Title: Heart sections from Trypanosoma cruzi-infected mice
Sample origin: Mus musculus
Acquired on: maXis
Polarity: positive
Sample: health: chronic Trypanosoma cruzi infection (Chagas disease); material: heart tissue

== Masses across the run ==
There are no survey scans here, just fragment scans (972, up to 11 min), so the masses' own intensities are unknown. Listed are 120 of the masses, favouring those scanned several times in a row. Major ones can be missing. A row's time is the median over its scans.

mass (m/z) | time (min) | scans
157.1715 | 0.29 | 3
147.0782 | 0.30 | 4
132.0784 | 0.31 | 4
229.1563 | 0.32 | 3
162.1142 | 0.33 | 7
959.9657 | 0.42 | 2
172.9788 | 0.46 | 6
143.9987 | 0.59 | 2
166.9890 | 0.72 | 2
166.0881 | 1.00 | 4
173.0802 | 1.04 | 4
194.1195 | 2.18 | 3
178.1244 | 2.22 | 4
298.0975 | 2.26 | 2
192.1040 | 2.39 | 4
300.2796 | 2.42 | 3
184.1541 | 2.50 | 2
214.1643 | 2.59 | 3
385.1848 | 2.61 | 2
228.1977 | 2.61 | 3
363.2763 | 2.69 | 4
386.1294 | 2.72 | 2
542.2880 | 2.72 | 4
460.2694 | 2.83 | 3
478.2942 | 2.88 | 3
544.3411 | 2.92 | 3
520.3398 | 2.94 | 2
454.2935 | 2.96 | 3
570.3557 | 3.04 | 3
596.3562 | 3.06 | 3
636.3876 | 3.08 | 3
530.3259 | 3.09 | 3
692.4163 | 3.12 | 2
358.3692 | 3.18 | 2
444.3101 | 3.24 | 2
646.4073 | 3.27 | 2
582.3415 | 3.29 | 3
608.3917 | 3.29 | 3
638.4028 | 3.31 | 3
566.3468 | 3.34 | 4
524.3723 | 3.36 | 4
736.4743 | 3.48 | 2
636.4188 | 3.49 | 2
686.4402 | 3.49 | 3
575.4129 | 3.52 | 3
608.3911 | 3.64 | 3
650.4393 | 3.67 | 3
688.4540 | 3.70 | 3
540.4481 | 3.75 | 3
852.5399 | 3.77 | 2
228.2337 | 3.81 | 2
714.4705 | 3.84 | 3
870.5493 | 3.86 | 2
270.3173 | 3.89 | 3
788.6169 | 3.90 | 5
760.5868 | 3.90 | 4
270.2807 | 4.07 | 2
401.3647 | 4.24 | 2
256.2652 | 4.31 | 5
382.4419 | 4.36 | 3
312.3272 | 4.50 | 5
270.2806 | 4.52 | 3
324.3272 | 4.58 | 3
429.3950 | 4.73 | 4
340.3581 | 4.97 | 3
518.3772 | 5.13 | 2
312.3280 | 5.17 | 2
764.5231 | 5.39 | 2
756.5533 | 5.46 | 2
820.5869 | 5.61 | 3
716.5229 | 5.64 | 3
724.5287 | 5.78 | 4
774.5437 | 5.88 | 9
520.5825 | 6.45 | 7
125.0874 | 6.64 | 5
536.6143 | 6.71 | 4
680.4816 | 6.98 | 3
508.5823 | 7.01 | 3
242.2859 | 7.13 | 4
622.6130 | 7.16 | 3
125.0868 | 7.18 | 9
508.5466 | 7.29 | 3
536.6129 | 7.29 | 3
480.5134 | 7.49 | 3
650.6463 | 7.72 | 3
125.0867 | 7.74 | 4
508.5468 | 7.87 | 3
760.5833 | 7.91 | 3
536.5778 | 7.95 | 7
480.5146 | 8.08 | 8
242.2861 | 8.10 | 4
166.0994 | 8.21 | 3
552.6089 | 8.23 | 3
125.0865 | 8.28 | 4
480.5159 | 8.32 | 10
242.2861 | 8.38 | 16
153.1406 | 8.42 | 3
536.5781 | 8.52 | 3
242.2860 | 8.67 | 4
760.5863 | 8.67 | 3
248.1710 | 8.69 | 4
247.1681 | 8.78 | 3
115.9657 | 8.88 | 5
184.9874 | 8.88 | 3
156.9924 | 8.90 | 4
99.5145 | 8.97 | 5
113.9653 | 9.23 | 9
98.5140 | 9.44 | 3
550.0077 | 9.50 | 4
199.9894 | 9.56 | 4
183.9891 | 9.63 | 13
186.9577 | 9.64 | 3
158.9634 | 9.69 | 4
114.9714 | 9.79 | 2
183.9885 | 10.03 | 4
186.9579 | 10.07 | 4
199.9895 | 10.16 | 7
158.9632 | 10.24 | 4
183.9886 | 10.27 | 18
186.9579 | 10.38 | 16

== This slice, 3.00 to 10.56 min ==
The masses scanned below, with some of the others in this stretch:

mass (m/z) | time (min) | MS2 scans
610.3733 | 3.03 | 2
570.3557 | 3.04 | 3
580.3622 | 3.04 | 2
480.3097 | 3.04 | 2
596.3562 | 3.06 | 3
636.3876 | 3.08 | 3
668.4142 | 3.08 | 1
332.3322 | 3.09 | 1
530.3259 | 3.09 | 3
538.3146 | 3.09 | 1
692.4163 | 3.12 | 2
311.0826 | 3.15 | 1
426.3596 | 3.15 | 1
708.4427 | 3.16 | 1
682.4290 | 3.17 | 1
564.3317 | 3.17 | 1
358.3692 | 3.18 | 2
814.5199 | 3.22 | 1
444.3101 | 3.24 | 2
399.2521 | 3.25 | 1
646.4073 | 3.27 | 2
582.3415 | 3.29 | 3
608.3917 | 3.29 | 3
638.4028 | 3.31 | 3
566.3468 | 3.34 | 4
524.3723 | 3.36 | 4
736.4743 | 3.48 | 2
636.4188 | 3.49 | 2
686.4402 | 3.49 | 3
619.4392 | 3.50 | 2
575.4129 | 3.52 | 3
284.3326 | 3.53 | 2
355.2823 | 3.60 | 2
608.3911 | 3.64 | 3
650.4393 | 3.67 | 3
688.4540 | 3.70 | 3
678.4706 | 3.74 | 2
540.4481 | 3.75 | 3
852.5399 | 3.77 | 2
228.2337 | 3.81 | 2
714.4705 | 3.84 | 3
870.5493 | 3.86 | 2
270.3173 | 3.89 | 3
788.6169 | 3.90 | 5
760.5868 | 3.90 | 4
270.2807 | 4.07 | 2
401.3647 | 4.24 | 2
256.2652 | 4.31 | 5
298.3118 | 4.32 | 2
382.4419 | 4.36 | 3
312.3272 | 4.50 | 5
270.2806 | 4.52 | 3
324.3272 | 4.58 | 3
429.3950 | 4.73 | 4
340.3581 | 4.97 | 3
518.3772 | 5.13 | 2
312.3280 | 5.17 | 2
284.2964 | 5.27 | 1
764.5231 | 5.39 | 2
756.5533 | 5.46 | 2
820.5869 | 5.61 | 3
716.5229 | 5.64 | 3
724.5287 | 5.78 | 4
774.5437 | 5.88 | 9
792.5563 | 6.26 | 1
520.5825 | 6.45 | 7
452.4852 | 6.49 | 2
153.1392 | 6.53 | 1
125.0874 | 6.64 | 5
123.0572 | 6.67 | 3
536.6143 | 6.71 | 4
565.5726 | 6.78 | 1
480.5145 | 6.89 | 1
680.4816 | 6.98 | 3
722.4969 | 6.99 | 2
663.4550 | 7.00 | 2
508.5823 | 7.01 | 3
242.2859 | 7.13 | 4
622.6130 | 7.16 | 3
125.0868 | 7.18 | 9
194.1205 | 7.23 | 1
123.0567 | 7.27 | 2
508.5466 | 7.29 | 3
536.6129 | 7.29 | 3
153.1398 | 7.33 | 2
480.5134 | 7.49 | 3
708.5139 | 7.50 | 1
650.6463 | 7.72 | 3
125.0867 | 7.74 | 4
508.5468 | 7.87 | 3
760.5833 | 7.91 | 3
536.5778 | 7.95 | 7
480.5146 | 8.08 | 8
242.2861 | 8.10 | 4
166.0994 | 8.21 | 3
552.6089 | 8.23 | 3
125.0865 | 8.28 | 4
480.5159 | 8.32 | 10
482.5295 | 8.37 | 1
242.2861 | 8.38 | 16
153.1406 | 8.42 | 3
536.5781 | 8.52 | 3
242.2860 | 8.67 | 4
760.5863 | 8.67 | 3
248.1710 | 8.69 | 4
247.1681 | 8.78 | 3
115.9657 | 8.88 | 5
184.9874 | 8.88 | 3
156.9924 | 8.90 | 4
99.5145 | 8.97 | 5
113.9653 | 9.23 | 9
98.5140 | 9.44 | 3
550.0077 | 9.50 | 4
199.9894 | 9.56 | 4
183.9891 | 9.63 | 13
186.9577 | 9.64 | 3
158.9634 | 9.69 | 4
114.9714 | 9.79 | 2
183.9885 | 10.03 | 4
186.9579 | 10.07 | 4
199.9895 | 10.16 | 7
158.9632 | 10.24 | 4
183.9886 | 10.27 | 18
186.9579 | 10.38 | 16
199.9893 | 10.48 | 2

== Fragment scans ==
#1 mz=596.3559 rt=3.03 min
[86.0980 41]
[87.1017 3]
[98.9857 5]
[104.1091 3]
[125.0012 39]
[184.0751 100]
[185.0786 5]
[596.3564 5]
Likely the lipid PC 20:1;O2 (C28H54NO10P, [M+H]+). Confidence 0.78.

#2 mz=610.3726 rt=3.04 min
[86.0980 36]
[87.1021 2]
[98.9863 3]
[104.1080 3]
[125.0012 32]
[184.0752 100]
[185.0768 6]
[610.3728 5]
A weak lead: PC 21:1;O2, C29H56NO10P, [M+H]+. Confidence 0.96.

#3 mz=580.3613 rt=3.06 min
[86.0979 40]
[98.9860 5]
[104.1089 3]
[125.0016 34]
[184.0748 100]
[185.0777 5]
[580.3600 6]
Ion C28H55NO9P+, likely [M+H]+ of C28H54NO9P; structure open. Confidence 0.94.

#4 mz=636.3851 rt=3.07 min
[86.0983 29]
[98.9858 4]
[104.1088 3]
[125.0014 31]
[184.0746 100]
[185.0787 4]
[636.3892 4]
Best ion formula, uncertain: C31H59NO10P+.

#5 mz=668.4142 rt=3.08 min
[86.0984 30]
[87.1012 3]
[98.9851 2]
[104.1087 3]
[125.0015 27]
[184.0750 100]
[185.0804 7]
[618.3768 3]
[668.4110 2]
Fragments with one fitting formula: 86.0984 C5H12N+. Candidate ion formulas, none certain: C32H63NO11P+ 0.31. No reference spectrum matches.

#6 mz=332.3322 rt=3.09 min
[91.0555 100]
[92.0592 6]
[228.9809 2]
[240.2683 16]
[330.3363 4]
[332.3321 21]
The ion is C23H42N+. A better scan would help confirm this. Confidence 0.97.

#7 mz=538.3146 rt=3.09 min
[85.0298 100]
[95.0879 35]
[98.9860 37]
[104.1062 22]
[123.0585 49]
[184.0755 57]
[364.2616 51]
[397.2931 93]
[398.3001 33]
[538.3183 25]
Neutral losses: C2H8NO4P to 397.2931. Best ion formula, uncertain: C25H49NO9P+. Confidence 0.75.

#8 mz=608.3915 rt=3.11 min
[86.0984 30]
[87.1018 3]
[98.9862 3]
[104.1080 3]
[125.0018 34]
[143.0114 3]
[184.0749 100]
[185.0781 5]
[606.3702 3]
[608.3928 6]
A weak lead: PC 22:1;O, C30H58NO9P, [M+H]+. Confidence 0.65.

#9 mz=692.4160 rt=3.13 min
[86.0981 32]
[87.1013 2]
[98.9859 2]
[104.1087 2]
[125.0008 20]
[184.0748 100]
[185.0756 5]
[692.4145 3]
Ion C34H63NO11P+, likely [M+H]+ of C34H62NO11P; structure open. Confidence 0.89. Likely class: Glycerophospholipids.

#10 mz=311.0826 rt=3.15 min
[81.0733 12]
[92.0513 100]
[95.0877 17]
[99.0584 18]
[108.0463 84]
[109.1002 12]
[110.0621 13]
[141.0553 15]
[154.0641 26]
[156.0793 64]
Likely Sulfadimethoxine, COc1cc(NS(=O)(=O)c2ccc(N)cc2)nc(OC)n1 (C12H14N4O4S, [M+H]+). Confidence 0.81.
Ranked candidates for C12H14N4O4S [M+H]+: Sulfadimethoxine, COc1cc(NS(=O)(=O)c2ccc(N)cc2)nc(OC)n1, p=0.81; sulphamoprine, COc1cc(OC)nc(NS(=O)(=O)c2ccc(N)cc2)n1, p=0.09; not listed, p=0.10

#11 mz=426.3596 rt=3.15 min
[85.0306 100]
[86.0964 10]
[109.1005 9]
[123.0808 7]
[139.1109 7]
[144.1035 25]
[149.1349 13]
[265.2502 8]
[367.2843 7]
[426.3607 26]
The ion is C25H48NO4+. Some main peaks are unassigned, so the spectrum may be mixed.

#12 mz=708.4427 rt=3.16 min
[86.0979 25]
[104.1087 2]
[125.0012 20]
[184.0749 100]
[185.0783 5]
Best ion formula, uncertain: C35H67NO11P+.

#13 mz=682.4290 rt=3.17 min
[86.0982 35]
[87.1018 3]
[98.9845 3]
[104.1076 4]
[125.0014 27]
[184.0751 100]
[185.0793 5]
Fragments with one fitting formula: 86.0982 C5H12N+. Candidate ion formulas, none certain: C38H61NNaO8+ 0.17. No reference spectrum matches.

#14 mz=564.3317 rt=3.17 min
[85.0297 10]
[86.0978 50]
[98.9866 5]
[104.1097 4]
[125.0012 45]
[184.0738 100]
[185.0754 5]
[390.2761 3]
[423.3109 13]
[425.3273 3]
Neutral losses: C2H8NO4P to 423.3109. Best ion formula, uncertain: C27H51NO9P+. Confidence 0.76. Likely class: Glycerophospholipids.

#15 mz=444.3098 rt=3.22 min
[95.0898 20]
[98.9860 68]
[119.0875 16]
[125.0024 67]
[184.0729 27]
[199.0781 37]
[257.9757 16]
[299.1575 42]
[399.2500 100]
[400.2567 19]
No formula scored well. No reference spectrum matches.

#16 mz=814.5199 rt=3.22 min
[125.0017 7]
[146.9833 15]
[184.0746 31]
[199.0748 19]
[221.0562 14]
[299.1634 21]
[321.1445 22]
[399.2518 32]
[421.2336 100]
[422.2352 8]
Likely Tri(butoxyethyl)phosphate, CCCCOCCOP(=O)(OCCOCCCC)OCCOCCCC or a close isomer (C18H39O7P, [2M+NH4]+). This ion alone may not settle the call. Confidence 0.71.

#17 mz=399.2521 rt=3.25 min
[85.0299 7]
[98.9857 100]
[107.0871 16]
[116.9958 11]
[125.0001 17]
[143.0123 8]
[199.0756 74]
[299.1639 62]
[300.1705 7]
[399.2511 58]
Elutes with scan 16, and together they fit one molecule, C18H39O7P, as [2M+NH4]+ there and [M+H]+ here. Likely Tri(butoxyethyl)phosphate, CCCCOCCOP(=O)(OCCOCCCC)OCCOCCCC (C18H39O7P, [M+H]+). Confidence 0.78. Likely class: Organic phosphoric acids and derivatives.
Ranked candidates for C18H39O7P [M+H]+: Tri(butoxyethyl)phosphate, CCCCOCCOP(=O)(OCCOCCCC)OCCOCCCC, p=0.78; tris[1-(2-methylpropoxy)ethyl] phosphate, CC(C)COC(C)OP(=O)(OC(C)OCC(C)C)OC(C)OCC(C)C, p=0.08; tris[2-(2-methylpropoxy)ethyl] phosphate, CC(C)COCCOP(=O)(OCCOCC(C)C)OCCOCC(C)C, p=0.03; not listed, p=0.11

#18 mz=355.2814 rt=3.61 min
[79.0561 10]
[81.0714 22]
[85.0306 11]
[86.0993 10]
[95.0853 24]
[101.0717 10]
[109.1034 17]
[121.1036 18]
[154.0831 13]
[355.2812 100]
Fragments with one fitting formula: 101.0717 C4H9N2O+, 81.0714 C6H9+, 79.0561 C6H7+. No formula scored well. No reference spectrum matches.

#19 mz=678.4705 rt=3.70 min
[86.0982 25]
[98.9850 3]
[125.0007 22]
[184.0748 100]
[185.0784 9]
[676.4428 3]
Ion C35H69NO9P+, likely [M+H]+ of C35H68NO9P; structure open. Confidence 0.83. Likely class: Glycerophospholipids.

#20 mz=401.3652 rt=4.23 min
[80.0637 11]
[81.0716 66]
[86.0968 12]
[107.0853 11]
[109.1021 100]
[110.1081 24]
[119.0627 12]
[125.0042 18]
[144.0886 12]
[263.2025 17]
Fragments with one fitting formula: 109.1021 C8H13+, 86.0968 C5H12N+, 81.0716 C6H9+. No formula scored well. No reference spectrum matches.

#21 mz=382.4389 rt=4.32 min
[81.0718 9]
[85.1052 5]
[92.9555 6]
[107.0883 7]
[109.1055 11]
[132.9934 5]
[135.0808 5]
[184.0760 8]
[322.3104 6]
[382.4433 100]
Fragments with one fitting formula: 81.0718 C6H9+. No formula scored well. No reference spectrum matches.

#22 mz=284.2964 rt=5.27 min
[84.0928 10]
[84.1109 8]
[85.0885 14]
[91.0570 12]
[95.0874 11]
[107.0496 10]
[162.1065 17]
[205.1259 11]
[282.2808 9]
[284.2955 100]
The ion is C18H38NO+. A better scan would help confirm this.

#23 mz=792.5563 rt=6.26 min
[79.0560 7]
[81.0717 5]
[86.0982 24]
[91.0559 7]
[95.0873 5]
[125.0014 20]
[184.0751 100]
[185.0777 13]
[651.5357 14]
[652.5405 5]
Neutral losses: C2H8NO4P to 651.5357. Best ion formula, uncertain: C45H79NO8P+. Confidence 0.88. Likely class: Glycerophospholipids. A better scan would help confirm this.

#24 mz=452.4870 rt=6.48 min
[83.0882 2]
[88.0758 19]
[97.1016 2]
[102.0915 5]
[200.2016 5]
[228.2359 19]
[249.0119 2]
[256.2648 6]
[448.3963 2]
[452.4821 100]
Ion C30H62NO+, likely [M+H]+ of C30H61NO; structure open. A better scan would help confirm this. Confidence 0.77.
Ranked candidates for C30H61NO [M+H]+: N-hexadecyltetradecanamide, CCCCCCCCCCCCCCCCNC(=O)CCCCCCCCCCCCC, p=0.19; N-octadecyldodecanamide, CCCCCCCCCCCCCCCCCCNC(=O)CCCCCCCCCCC, p=0.15; N-tetradecylhexadecanamide, CCCCCCCCCCCCCCCC(=O)NCCCCCCCCCCCCCC, p=0.10; N-dodecyloctadecanamide, CCCCCCCCCCCCCCCCCC(=O)NCCCCCCCCCCCC, p=0.05; not listed, p=0.51

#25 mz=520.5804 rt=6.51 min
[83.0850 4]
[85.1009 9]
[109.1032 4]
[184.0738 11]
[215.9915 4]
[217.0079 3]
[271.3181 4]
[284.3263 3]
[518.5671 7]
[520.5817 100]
Fragments with one fitting formula: 109.1032 C8H13+, 85.1009 C6H13+, 83.0850 C6H11+. No formula scored well. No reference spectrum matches.

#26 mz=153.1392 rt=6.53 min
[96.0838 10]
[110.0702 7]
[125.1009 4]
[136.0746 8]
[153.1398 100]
Best ion formula, uncertain: C9H17N2+.

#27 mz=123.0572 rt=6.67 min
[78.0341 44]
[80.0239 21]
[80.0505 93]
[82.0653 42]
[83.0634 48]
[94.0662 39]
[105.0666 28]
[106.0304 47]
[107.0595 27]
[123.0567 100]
Neutral losses: NH3 to 106.0304, HNCO to 80.0505. Fragments with one fitting formula: 80.0505 C5H6N+. No formula scored well. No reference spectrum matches.

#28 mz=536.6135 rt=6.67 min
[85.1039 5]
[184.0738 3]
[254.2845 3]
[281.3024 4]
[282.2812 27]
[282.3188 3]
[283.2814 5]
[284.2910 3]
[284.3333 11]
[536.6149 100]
Best ion formula, uncertain: C37H78N+. A better scan would help confirm this.

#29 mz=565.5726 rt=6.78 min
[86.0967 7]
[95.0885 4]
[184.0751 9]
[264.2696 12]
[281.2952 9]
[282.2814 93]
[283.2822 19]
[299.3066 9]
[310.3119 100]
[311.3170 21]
Likely N-[2-(hexadecanoylamino)ethyl]octadecanamide, CCCCCCCCCCCCCCCCCC(=O)NCCNC(=O)CCCCCCCCCCCCCCC or a close isomer (C36H72N2O2, [M+H]+). Confidence 0.76. Likely class: Fatty Acyls.

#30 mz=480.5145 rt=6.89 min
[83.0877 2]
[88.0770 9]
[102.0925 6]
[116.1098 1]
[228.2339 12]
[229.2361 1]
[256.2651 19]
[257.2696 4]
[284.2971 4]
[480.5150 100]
Ion C32H66NO+, likely [M+H]+ of C32H65NO; structure open. Confidence 0.99. Likely class: Fatty Acyls.

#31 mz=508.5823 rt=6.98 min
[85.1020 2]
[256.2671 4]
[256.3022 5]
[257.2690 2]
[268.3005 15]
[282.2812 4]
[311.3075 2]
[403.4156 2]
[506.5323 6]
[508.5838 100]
Best ion formula, uncertain: C35H74N+.

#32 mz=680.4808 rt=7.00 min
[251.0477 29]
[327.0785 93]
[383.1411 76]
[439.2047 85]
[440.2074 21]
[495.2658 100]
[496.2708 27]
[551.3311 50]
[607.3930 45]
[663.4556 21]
Neutral losses: NH3 to 663.4556. Best ion formula, uncertain: C42H67NO4P+. Confidence 0.85. Likely class: Organic phosphoric acids and derivatives.

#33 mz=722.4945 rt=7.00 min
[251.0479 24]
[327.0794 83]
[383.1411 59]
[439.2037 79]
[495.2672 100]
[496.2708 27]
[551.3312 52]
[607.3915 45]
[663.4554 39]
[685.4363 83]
Best ion formula, uncertain: C37H73NO10P+. A better scan would help confirm this.

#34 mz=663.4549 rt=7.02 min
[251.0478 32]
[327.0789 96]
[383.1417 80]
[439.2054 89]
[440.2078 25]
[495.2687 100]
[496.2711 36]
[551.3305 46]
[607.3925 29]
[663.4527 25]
[M+H]+ of C42H63O4P. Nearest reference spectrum Tris(2,4-di-tert-butylphenyl)phosphate, c1cc(OP(=O)(Oc2ccc(C(C)(C)C)cc2C(C)(C)C)Oc2ccc(C(C)(C)C)cc2C(C)(C)C)c(C(C)(C)C)cc1C(C)(C)C; the fit is partial, so an isomer is as likely. (Organic phosphoric acids and derivatives)

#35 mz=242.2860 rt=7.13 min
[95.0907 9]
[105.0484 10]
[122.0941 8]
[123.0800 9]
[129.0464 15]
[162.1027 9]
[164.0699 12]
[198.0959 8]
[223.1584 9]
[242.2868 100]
The ion is C16H36N+. A better scan would help confirm this.

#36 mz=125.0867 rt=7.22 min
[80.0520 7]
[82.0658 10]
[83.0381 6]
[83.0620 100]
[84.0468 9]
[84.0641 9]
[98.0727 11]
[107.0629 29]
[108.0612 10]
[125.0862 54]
No formula scored well. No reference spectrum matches.

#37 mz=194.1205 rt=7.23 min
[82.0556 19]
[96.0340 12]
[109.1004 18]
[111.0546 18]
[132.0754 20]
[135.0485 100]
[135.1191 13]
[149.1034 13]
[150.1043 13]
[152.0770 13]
Neutral losses: C3H9N to 135.0485. Fragments with one fitting formula: 135.1191 C10H15+. Candidate ion formulas, none certain: C8H20NO2S+ 0.09. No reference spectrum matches.

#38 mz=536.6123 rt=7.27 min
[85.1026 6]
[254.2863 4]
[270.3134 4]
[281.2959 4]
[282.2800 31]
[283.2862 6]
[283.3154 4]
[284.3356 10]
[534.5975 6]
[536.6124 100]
Best ion formula, uncertain: C37H78N+. A better scan would help confirm this.

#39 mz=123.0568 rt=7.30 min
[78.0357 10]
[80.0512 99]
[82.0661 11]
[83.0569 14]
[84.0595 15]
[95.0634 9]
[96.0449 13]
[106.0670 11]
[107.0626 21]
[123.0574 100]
Neutral losses: HNCO to 80.0512, CH3NO to 78.0357. Fragments with one fitting formula: 80.0512 C5H6N+. No formula scored well. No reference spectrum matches.

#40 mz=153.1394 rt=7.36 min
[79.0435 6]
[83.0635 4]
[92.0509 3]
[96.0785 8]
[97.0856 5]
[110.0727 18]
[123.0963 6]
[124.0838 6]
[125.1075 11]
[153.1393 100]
Neutral losses: C2H4 to 125.1075. The ion is C9H17N2+. A better scan would help confirm this.

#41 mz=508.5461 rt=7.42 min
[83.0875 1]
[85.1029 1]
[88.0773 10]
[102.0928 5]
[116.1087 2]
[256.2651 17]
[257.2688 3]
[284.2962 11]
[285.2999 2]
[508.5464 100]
[M+H]+ of C34H69NO; a weak lead is N-octadecylhexadecanamide, CCCCCCCCCCCCCCCCCCNC(=O)CCCCCCCCCCCCCCC or something close to it. Confidence 0.51. Likely class: Fatty Acyls.

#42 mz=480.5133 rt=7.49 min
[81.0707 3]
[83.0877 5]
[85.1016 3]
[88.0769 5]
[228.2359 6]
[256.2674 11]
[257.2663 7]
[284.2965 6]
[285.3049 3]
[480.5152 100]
Best ion formula, uncertain: C32H66NO+.

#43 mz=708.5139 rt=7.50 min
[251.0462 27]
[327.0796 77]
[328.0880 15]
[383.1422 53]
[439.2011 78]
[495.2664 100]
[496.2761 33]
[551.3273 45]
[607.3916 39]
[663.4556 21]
Neutral losses: C2H7N to 663.4556. No formula scored well. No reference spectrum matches.

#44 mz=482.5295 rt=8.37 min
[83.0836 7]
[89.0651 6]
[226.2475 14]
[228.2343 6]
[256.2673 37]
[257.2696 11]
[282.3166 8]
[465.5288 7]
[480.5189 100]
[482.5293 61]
The ion is C32H68NO+. A better scan would help confirm this.

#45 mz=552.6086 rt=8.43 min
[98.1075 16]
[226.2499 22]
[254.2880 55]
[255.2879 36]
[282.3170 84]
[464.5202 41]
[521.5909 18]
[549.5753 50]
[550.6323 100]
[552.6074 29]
Best ion formula, uncertain: C37H78NO+. A better scan would help confirm this.

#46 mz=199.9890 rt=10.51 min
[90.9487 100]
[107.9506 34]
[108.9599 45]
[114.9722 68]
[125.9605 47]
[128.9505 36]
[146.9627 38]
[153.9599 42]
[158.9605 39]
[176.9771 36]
Likely inorganic or metal-containing ion. Confidence 0.80.

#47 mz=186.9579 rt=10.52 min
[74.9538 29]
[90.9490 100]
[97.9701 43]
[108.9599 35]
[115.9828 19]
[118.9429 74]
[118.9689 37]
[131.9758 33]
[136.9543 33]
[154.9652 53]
Likely inorganic or metal-containing ion. A better scan would help confirm this. Confidence 0.78.

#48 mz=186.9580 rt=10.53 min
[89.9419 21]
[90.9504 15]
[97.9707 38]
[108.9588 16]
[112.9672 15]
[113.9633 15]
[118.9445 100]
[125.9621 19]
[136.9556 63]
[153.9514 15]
Likely inorganic or metal-containing ion. A better scan would help confirm this. Confidence 0.78.

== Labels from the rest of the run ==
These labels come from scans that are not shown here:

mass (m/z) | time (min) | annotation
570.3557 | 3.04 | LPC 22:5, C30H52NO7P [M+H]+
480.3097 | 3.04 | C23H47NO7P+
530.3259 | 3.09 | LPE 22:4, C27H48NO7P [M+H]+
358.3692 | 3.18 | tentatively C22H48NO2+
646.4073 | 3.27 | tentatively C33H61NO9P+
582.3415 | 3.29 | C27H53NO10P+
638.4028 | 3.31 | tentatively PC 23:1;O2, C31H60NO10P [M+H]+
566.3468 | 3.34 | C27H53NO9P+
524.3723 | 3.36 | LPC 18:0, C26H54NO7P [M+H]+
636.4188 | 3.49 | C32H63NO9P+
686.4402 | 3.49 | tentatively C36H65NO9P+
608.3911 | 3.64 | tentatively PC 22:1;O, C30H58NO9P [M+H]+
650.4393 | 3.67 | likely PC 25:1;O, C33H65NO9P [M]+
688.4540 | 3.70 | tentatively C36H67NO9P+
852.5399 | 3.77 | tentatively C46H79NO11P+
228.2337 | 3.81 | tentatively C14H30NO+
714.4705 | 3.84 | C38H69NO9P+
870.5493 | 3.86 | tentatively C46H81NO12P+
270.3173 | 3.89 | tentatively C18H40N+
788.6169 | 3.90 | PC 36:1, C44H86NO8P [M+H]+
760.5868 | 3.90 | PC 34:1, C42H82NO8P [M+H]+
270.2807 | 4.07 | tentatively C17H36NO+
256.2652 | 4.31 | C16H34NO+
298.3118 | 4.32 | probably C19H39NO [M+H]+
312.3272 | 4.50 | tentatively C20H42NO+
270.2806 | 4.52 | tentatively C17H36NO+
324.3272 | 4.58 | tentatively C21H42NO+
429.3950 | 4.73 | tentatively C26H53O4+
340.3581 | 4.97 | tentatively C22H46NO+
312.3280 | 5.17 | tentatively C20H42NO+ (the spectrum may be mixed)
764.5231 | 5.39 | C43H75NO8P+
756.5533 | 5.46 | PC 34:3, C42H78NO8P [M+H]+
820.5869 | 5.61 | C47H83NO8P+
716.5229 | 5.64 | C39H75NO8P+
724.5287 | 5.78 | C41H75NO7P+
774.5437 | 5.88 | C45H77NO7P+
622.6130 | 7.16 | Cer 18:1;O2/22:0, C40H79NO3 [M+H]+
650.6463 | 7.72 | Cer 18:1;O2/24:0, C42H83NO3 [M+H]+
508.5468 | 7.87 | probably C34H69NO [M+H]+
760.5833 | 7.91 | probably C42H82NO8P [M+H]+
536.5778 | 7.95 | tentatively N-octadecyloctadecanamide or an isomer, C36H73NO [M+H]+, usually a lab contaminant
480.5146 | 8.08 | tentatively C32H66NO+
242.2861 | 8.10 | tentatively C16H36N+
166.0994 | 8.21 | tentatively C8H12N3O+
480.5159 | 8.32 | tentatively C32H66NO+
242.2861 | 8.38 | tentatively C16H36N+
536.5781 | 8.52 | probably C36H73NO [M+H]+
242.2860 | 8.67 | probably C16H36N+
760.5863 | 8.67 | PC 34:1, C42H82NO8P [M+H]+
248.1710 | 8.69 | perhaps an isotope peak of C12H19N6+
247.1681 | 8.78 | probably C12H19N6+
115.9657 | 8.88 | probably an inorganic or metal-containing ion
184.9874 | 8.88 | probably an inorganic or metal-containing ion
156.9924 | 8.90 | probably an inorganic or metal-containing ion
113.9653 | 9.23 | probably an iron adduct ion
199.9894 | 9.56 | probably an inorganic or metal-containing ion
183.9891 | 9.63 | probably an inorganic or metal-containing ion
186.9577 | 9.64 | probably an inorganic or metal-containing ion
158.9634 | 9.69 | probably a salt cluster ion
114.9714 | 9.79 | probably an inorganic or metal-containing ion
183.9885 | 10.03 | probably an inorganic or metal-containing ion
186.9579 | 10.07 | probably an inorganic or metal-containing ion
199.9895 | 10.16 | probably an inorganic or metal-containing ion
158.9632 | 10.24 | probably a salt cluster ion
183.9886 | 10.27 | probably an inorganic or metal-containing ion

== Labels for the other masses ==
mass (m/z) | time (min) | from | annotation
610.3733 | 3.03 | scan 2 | tentatively PC 21:1;O2, C29H56NO10P [M+H]+
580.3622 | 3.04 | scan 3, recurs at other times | probably C28H54NO9P [M+H]+ (perhaps background, or a peak's tail)
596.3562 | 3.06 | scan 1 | likely PC 20:1;O2, C28H54NO10P [M+H]+
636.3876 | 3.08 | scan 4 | tentatively C31H59NO10P+
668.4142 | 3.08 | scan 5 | not assigned
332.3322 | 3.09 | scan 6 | probably C23H42N+
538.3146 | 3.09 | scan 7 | tentatively C25H49NO9P+
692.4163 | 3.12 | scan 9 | probably C34H62NO11P [M+H]+
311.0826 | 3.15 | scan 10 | likely Sulfadimethoxine, C12H14N4O4S [M+H]+, often an added standard
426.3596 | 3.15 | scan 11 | probably C25H48NO4+ (the spectrum may be mixed)
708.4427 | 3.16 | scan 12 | tentatively C35H67NO11P+
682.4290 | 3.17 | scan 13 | not assigned
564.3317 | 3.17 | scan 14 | tentatively C27H51NO9P+
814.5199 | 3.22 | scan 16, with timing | probably [2M+NH4]+ of the molecule that gives 399.2521 (likely Tri(butoxyethyl)phosphate), usually a lab contaminant
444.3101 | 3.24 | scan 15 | not assigned
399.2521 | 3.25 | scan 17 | likely Tri(butoxyethyl)phosphate, C18H39O7P [M+H]+, usually a lab contaminant
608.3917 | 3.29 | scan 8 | tentatively PC 22:1;O, C30H58NO9P [M+H]+
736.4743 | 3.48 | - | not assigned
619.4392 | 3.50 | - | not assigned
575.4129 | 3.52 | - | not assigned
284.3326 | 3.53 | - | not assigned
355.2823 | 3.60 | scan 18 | not assigned
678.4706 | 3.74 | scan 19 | probably C35H68NO9P [M+H]+
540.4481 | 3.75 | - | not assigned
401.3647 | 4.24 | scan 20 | not assigned
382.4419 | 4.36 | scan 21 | not assigned
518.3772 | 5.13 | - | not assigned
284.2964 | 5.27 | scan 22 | probably C18H38NO+
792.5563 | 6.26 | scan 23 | tentatively C45H79NO8P+
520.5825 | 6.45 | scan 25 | not assigned
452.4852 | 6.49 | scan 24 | probably C30H61NO [M+H]+
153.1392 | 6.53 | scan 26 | tentatively C9H17N2+
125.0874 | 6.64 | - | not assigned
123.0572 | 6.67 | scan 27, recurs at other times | not assigned (perhaps background, or a peak's tail)
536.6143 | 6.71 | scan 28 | tentatively C37H78N+
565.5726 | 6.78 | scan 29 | likely N-[2-(hexadecanoylamino)ethyl]octadecanamide or an isomer, C36H72N2O2 [M+H]+, usually a lab contaminant
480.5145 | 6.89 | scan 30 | probably C32H65NO [M+H]+
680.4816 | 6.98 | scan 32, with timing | probably [M+NH4]+ of the molecule that gives 663.4550 (tentatively Tris(2,4-di-tert-butylphenyl)phosphate or an isomer), usually a lab contaminant
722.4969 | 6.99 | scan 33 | tentatively C37H73NO10P+
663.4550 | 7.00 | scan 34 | tentatively Tris(2,4-di-tert-butylphenyl)phosphate or an isomer, C42H63O4P [M+H]+, usually a lab contaminant
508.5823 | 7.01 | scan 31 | tentatively C35H74N+
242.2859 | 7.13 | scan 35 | probably C16H36N+
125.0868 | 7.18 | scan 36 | not assigned
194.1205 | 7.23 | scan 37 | not assigned
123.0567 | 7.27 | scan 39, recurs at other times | not assigned (perhaps background, or a peak's tail)
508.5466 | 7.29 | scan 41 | tentatively N-octadecylhexadecanamide or an isomer, C34H69NO [M+H]+
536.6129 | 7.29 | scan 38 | tentatively C37H78N+
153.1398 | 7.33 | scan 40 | probably C9H17N2+
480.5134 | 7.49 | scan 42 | tentatively C32H66NO+
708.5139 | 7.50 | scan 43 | not assigned
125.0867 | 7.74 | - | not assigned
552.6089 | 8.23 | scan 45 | tentatively C37H78NO+
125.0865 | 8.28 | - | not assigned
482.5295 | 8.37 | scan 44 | probably C32H68NO+
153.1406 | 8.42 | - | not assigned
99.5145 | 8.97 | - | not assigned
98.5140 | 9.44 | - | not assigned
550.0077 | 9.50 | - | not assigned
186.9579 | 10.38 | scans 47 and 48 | probably an inorganic or metal-containing ion
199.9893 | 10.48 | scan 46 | probably an inorganic or metal-containing ion

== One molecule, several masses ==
- At 3.25 min, 2 masses probably come from one molecule, likely Tri(butoxyethyl)phosphate (C18H39O7P), usually a lab contaminant: 399.2521 [M+H]+ and 814.5199 [2M+NH4]+.
- At 7.00 min, 2 masses probably come from one molecule, tentatively Tris(2,4-di-tert-butylphenyl)phosphate or an isomer (C42H63O4P), usually a lab contaminant: 663.4550 [M+H]+ and 680.4816 [M+NH4]+.